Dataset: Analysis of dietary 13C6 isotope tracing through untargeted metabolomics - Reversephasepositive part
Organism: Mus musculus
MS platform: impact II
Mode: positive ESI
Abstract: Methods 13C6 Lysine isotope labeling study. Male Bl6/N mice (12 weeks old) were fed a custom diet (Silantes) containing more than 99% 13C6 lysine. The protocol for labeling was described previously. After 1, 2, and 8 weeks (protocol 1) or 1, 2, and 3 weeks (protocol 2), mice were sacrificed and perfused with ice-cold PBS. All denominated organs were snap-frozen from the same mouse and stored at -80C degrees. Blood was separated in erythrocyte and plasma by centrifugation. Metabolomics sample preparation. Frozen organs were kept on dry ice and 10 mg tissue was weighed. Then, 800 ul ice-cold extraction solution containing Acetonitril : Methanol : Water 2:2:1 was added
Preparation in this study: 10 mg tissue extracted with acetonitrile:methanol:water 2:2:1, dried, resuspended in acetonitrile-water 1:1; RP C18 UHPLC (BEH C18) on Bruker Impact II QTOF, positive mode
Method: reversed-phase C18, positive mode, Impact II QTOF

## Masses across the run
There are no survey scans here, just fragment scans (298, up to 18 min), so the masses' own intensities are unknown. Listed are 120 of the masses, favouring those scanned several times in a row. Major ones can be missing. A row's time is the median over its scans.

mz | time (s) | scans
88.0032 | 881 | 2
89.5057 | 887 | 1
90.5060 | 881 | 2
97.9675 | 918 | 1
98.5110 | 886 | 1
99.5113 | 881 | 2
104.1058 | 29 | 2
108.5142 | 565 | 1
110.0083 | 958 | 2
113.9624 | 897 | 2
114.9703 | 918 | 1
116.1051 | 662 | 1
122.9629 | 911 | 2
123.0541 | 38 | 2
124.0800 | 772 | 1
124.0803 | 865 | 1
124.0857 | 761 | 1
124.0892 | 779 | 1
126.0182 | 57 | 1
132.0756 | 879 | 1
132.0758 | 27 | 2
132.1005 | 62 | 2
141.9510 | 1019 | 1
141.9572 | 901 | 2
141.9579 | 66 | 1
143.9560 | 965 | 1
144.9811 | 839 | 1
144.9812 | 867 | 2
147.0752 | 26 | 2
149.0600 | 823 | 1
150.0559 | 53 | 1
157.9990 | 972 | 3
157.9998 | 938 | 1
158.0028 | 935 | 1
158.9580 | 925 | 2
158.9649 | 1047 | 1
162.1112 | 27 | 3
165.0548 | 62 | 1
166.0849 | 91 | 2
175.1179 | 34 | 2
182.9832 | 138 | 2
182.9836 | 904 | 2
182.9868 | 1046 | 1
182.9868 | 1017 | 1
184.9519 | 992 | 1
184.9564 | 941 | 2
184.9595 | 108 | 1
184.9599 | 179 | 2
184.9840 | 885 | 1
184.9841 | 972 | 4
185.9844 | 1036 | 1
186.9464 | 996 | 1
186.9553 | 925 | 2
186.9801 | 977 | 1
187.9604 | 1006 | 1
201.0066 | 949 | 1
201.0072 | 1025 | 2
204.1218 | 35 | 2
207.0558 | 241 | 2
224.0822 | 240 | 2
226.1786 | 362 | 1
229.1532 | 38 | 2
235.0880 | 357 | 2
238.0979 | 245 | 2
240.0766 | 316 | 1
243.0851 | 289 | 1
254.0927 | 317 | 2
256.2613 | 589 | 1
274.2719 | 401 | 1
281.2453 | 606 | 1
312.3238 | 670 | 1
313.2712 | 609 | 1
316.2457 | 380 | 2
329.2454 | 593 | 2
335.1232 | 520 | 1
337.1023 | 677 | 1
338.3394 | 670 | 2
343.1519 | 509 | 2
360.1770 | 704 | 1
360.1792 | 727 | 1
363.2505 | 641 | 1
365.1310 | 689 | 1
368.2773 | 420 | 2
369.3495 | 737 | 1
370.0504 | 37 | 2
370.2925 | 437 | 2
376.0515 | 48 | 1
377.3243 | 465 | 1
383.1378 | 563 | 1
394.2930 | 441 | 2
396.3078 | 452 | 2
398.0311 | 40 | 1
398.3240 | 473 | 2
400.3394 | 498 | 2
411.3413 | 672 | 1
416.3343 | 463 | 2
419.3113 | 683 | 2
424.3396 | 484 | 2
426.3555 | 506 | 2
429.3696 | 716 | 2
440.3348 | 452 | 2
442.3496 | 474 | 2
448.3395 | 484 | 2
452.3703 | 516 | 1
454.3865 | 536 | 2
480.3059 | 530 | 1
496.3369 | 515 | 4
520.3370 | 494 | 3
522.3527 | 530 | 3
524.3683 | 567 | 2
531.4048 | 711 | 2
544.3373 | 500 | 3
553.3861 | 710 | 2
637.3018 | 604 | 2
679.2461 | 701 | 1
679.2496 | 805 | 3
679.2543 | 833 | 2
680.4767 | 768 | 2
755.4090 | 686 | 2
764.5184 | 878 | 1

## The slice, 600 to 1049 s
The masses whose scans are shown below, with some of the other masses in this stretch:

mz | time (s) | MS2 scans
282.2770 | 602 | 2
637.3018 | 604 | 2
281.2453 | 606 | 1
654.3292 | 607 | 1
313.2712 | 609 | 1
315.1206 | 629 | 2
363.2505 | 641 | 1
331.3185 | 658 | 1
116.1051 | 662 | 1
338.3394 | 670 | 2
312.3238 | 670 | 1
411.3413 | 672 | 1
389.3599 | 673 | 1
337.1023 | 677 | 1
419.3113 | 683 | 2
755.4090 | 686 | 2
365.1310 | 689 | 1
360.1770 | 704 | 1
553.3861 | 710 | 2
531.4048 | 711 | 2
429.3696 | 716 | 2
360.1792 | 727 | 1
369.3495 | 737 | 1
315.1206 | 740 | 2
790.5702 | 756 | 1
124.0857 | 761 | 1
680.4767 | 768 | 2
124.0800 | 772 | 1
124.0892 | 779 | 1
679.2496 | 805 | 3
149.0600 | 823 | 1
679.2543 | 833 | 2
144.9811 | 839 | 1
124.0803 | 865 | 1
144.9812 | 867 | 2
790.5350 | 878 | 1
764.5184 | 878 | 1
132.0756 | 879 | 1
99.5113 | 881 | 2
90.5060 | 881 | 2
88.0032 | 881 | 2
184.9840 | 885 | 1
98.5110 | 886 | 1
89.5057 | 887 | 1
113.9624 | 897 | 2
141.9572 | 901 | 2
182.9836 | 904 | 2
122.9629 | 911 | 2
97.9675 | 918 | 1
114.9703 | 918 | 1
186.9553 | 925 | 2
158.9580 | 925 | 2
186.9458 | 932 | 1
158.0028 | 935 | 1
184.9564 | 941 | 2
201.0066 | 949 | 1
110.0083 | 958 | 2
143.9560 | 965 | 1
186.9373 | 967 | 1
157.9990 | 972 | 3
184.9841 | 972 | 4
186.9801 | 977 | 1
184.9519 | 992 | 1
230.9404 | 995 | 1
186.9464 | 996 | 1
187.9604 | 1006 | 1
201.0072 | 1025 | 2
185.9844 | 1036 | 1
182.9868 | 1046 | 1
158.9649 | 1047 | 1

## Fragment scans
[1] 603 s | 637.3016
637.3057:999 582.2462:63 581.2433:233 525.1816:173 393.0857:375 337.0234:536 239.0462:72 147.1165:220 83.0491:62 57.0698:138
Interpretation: Neutral losses: C4H8 to 581.2433. Ion formula probably C33H51O8P2+. Estimated probability 0.58.
Ranked candidates for C33H50O8P2 [M+H]+: CC(C)(C)c1ccc(OP2(=O)OCC3(CO2)COP(=O)(Oc2ccc(C(C)(C)C)cc2C(C)(C)C)OC3)c(C(C)(C)C)c1 (0.47); not listed (0.53)

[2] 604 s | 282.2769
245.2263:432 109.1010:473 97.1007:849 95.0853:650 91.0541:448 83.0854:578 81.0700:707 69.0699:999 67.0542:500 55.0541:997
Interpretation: The ion is C18H36NO+. Estimated probability 1.00.

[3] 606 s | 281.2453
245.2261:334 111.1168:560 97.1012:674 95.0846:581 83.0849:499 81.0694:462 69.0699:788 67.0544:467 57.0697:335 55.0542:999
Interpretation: The ion is C18H33O2+. Estimated probability 1.00.

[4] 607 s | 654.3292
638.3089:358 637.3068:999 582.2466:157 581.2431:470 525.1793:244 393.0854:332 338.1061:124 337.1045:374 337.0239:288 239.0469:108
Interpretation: Neutral losses: NH3 to 637.3068. [M+NH4]+ of C33H50O8P2; best candidate, uncertain: CC(C)(C)c1ccc(OP2(=O)OCC3(CO2)COP(=O)(Oc2ccc(C(C)(C)C)cc2C(C)(C)C)OC3)c(C(C)(C)C)c1. This scan alone may not settle the call. Estimated probability 0.58.
Ranked candidates for C33H50O8P2 [M+NH4]+: CC(C)(C)c1ccc(OP2(=O)OCC3(CO2)COP(=O)(Oc2ccc(C(C)(C)C)cc2C(C)(C)C)OC3)c(C(C)(C)C)c1 (0.58); not listed (0.42)

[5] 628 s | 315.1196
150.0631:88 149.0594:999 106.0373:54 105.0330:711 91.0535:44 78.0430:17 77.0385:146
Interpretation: Likely Diethylene glycol dibenzoate, O=C(OCCOCCOC(=O)c1ccccc1)c1ccccc1 or a close isomer (C18H18O5, [M+H]+). Estimated probability 0.87.
Ranked candidates for C18H18O5 [M+H]+: Diethylene glycol dibenzoate, O=C(OCCOCCOC(=O)c1ccccc1)c1ccccc1 (0.49); not listed (0.51)

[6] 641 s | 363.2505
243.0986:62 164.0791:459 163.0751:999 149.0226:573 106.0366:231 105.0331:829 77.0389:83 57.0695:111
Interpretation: C22H35O4+; most likely C22H34O4 as [M+H]+. No structure assigned. Estimated probability 0.91. Likely class: Benzene and substituted derivatives.

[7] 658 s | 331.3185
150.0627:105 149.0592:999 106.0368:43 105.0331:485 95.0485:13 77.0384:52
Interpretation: Ion formula probably C20H43O3+.

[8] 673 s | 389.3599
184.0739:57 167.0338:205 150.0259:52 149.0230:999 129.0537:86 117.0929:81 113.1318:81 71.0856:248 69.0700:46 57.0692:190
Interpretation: Not annotated.

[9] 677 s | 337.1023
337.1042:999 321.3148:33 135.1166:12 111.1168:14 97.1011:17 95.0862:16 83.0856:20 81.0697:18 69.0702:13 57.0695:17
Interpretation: The ion is C18H18NaO5+. Another ion of the same compound would help confirm this. Estimated probability 0.98.

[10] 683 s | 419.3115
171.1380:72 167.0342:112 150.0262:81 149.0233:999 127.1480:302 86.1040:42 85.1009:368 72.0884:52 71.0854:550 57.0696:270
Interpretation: Likely Diisononyl phthalate, CC(C)CCCCCCOC(=O)c1ccccc1C(=O)OCCCCCCC(C)C or a close isomer (C26H42O4, [M+H]+). Estimated probability 0.74. Likely class: Benzene and substituted derivatives.

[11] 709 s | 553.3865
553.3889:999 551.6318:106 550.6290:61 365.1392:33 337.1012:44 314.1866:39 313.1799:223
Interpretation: Ion formula probably C30H58NaO5S+. Estimated probability 0.60.
Ranked candidates for C30H58O5S [M+Na]+: Didodecyl 3,3'-sulphinylbispropionate, CCCCCCCCCCCCOC(=O)CC[S+]([O-])CCC(=O)OCCCCCCCCCCCC (0.42); not listed (0.58)

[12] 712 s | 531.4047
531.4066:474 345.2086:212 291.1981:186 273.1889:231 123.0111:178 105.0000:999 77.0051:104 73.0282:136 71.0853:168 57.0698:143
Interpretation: [M+H]+ of C30H58O5S; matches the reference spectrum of C(CC(=O)OCCCCCCCCCCCC)SCCC(=O)OCCCCCCC(O)CCCCC. Chain isomers are possible.

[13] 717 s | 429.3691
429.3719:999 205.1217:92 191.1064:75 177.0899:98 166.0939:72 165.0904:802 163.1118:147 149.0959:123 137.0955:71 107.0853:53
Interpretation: The ion is C29H49O2+. Estimated probability 0.98. Likely class: Prenol lipids.
Ranked candidates for C29H48O2 [M+H]+: Cc1c(C)c2c(c(C)c1O)CCC(C)(C=CCC(C)CCCC(C)CCCC(C)C)O2 (0.26); not listed (0.74)

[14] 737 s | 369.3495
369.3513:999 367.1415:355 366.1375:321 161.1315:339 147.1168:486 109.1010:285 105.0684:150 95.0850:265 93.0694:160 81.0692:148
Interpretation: The ion is C27H45+. Estimated probability 0.98. Likely class: Steroids and steroid derivatives. This scan alone may not settle the call.
Ranked candidates: Cholesterol, CC(C)CCCC(C)C1CCC2C3CC=C4CC(O)CCC4(C)C3CCC12C as [M+H-H2O]+ (0.23); 5-beta-cholestan-3-beta,6-beta-diol, CC(C)CCCC(C)C1CCC2C3CC(O)C4CC(O)CCC4(C)C3CCC12C as [M+H-2H2O]+ (0.09); 5beta-cholestane-3alpha,7alpha-diol, CC(C)CCCC(C)C1CCC2C3C(O)CC4CC(O)CCC4(C)C3CCC12C as [M+H-2H2O]+ (0.09); CC(C)CCCC(C)C1CCC2C3CC(O)C4=CCCCC4(C)C3CCC12C as [M+H-H2O]+ (0.05); 9,10-seco-5,7,10(19)-cholestatriene, C=C1CCCCC1=CC=C1CCCC2(C)C1CCC2C(C)CCCC(C)C as [M+H]+ (0.04); not listed (0.50)

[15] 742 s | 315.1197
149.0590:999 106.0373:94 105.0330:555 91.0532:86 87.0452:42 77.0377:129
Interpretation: Likely Diethylene glycol dibenzoate, O=C(OCCOCCOC(=O)c1ccccc1)c1ccccc1 or a close isomer (C18H18O5, [M+H]+). Estimated probability 0.86.
Ranked candidates for C18H18O5 [M+H]+: Diethylene glycol dibenzoate, O=C(OCCOCCOC(=O)c1ccccc1)c1ccccc1 (0.41); not listed (0.59)

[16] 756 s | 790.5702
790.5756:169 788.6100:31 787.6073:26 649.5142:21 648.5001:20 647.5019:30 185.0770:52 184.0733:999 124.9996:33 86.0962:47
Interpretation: [M+H]+ of PC O-38:7, C46H80NO7P (rule-based lipid annotation).

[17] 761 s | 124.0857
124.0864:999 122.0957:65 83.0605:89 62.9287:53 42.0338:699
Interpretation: C6H10N3+; most likely C6H9N3 as [M+H]+. No structure assigned. Estimated probability 0.90.
Ranked candidates for C6H9N3 [M+H]+: 2,4,6-trimethyl-1,3,5-triazine, Cc1nc(C)nc(C)n1 (0.25); 3,3'-Iminobispropanenitrile, N#CCCNCCC#N (0.10); 2,5-dimethylpyrimidin-4-amine, Cc1ncc(C)c(N)n1 (0.03); not listed (0.62)

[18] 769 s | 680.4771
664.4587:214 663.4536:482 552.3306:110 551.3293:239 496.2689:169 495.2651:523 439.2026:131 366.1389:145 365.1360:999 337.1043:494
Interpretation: Neutral losses: NH3 to 663.4536. Fragments: 663.4536 C42H64O4P+, 551.3293 C34H48O4P+, 495.2651 C30H40O4P+, 439.2026 C26H32O4P+. Ion formula probably C42H67NO4P+.

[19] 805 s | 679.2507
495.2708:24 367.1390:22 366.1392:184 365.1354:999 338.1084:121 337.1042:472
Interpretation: Formula candidates: C31H44NaO15+ 0.08.

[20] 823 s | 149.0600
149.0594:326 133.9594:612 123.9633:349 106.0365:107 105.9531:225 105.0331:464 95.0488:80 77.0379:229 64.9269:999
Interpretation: C9H9O2+; most likely C9H8O2 as [M+H]+. No structure assigned. Some main peaks are unassigned, so the spectrum may be mixed.

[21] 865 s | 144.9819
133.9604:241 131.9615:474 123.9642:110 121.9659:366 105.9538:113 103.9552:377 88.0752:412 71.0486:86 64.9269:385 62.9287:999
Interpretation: Likely inorganic or metal-containing ion. Estimated probability 0.80.

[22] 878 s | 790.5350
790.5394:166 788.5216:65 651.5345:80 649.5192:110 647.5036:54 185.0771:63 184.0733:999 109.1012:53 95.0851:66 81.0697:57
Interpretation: The ion is C45H77NO8P+. Estimated probability 0.98. Likely class: Glycerophospholipids.

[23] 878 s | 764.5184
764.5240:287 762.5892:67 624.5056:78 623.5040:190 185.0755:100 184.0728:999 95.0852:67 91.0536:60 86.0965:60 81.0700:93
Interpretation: The ion is C43H75NO8P+. Estimated probability 0.99. Likely class: Glycerophospholipids.

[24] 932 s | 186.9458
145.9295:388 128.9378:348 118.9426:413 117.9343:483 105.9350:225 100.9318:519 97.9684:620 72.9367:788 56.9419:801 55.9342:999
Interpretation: Likely inorganic or metal-containing ion. Estimated probability 0.80.

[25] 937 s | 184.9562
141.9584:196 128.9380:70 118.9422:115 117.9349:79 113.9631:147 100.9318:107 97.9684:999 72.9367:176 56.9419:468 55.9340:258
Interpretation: Likely inorganic or metal-containing ion. Estimated probability 0.80.

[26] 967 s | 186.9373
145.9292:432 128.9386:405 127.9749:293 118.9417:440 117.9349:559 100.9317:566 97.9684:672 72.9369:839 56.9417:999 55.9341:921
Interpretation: Likely inorganic or metal-containing ion. Estimated probability 0.65.

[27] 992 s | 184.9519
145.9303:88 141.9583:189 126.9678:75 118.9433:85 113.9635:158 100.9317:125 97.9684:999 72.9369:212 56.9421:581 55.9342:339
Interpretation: Likely inorganic or metal-containing ion. Estimated probability 0.80.

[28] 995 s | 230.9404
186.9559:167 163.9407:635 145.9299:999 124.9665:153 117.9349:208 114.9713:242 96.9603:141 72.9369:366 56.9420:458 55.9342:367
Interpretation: Likely inorganic or metal-containing ion. Estimated probability 0.65.

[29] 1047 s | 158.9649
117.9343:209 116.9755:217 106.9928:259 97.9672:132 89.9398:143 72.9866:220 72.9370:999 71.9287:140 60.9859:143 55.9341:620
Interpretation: Likely salt cluster ion. Estimated probability 0.80.

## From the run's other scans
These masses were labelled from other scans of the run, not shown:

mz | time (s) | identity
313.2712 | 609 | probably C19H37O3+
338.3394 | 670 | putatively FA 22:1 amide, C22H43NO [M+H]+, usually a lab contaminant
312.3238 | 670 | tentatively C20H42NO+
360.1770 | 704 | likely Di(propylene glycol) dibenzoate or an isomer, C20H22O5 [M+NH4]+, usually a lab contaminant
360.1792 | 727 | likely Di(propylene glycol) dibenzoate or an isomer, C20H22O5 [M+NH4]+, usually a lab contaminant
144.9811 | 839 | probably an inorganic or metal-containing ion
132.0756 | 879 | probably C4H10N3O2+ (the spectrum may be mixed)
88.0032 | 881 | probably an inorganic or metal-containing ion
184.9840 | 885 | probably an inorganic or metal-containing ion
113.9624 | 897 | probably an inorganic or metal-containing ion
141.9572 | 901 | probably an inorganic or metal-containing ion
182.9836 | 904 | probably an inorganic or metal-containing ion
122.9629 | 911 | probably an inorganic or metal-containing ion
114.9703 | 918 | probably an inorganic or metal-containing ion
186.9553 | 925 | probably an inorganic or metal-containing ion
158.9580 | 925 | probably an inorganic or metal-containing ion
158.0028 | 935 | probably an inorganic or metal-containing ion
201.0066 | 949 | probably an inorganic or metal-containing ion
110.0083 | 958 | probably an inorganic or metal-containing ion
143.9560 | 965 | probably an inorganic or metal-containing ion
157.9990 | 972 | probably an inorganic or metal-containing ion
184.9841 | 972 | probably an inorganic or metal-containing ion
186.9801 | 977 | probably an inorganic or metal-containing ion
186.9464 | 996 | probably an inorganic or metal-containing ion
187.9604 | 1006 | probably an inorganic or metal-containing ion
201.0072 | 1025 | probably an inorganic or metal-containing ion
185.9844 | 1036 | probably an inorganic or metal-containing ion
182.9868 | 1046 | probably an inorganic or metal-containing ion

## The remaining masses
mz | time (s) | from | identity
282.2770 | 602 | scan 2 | C18H36NO+
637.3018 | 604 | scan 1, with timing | probably [M+H]+ of the molecule that gives 654.3292 (C33H50O8P2), usually a lab contaminant
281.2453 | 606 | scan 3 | C18H33O2+
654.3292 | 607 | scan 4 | tentatively CC(C)(C)c1ccc(OP2(=O)OCC3(CO2)COP(=O)(Oc2ccc(C(C)(C)C)cc2C(C)(C)C)OC3)c(C(C)(C)C)c1, C33H50O8P2 [M+NH4]+, usually a lab contaminant
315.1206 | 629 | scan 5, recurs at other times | likely Diethylene glycol dibenzoate or an isomer, C18H18O5 [M+H]+, usually a lab contaminant (perhaps background, or a peak's tail)
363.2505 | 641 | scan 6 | probably C22H34O4 [M+H]+
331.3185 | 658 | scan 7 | tentatively C20H43O3+
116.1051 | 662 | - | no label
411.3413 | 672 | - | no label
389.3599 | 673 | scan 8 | no label
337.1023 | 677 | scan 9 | probably C18H18NaO5+
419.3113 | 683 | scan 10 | likely Diisononyl phthalate or an isomer, C26H42O4 [M+H]+, usually a lab contaminant
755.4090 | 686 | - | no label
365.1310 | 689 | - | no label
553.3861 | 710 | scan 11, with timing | probably [M+Na]+ of the molecule that gives 531.4048 (putatively CCCCCCCCCCCCOC(=O)CCSCCC(=O)OCCCCCCC(O)CCCCC or an isomer), usually a lab contaminant
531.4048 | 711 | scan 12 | putatively CCCCCCCCCCCCOC(=O)CCSCCC(=O)OCCCCCCC(O)CCCCC or an isomer, C30H58O5S [M+H]+, usually a lab contaminant
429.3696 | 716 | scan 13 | C29H49O2+
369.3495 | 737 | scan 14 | probably C27H45+
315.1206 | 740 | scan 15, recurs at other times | likely Diethylene glycol dibenzoate or an isomer, C18H18O5 [M+H]+, usually a lab contaminant (perhaps background, or a peak's tail)
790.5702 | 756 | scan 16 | PC O-38:7, C46H80NO7P [M+H]+
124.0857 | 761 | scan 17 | probably C6H9N3 [M+H]+
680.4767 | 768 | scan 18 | tentatively C42H67NO4P+
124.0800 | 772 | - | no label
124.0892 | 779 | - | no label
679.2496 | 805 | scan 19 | no label
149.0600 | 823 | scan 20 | probably C9H8O2 [M+H]+ (the spectrum may be mixed)
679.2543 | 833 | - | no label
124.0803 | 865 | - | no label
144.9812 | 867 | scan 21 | probably an inorganic or metal-containing ion
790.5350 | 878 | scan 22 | C45H77NO8P+
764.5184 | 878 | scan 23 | C43H75NO8P+
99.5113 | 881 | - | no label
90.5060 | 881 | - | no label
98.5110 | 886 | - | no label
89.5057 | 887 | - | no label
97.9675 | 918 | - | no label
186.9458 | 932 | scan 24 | probably an inorganic or metal-containing ion
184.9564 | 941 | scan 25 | probably an inorganic or metal-containing ion
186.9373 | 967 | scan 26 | probably an inorganic or metal-containing ion
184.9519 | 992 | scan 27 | probably an inorganic or metal-containing ion
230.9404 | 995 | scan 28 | probably an inorganic or metal-containing ion
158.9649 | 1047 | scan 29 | probably a salt cluster ion

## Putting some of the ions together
- At 607 s, 2 masses probably come from one molecule, tentatively CC(C)(C)c1ccc(OP2(=O)OCC3(CO2)COP(=O)(Oc2ccc(C(C)(C)C)cc2C(C)(C)C)OC3)c(C(C)(C)C)c1 (C33H50O8P2), usually a lab contaminant: 654.3292 [M+NH4]+ and 637.3018 [M+H]+.
- At 711 s, 2 masses probably come from one molecule, putatively CCCCCCCCCCCCOC(=O)CCSCCC(=O)OCCCCCCC(O)CCCCC or an isomer (C30H58O5S), usually a lab contaminant: 531.4048 [M+H]+ and 553.3861 [M+Na]+.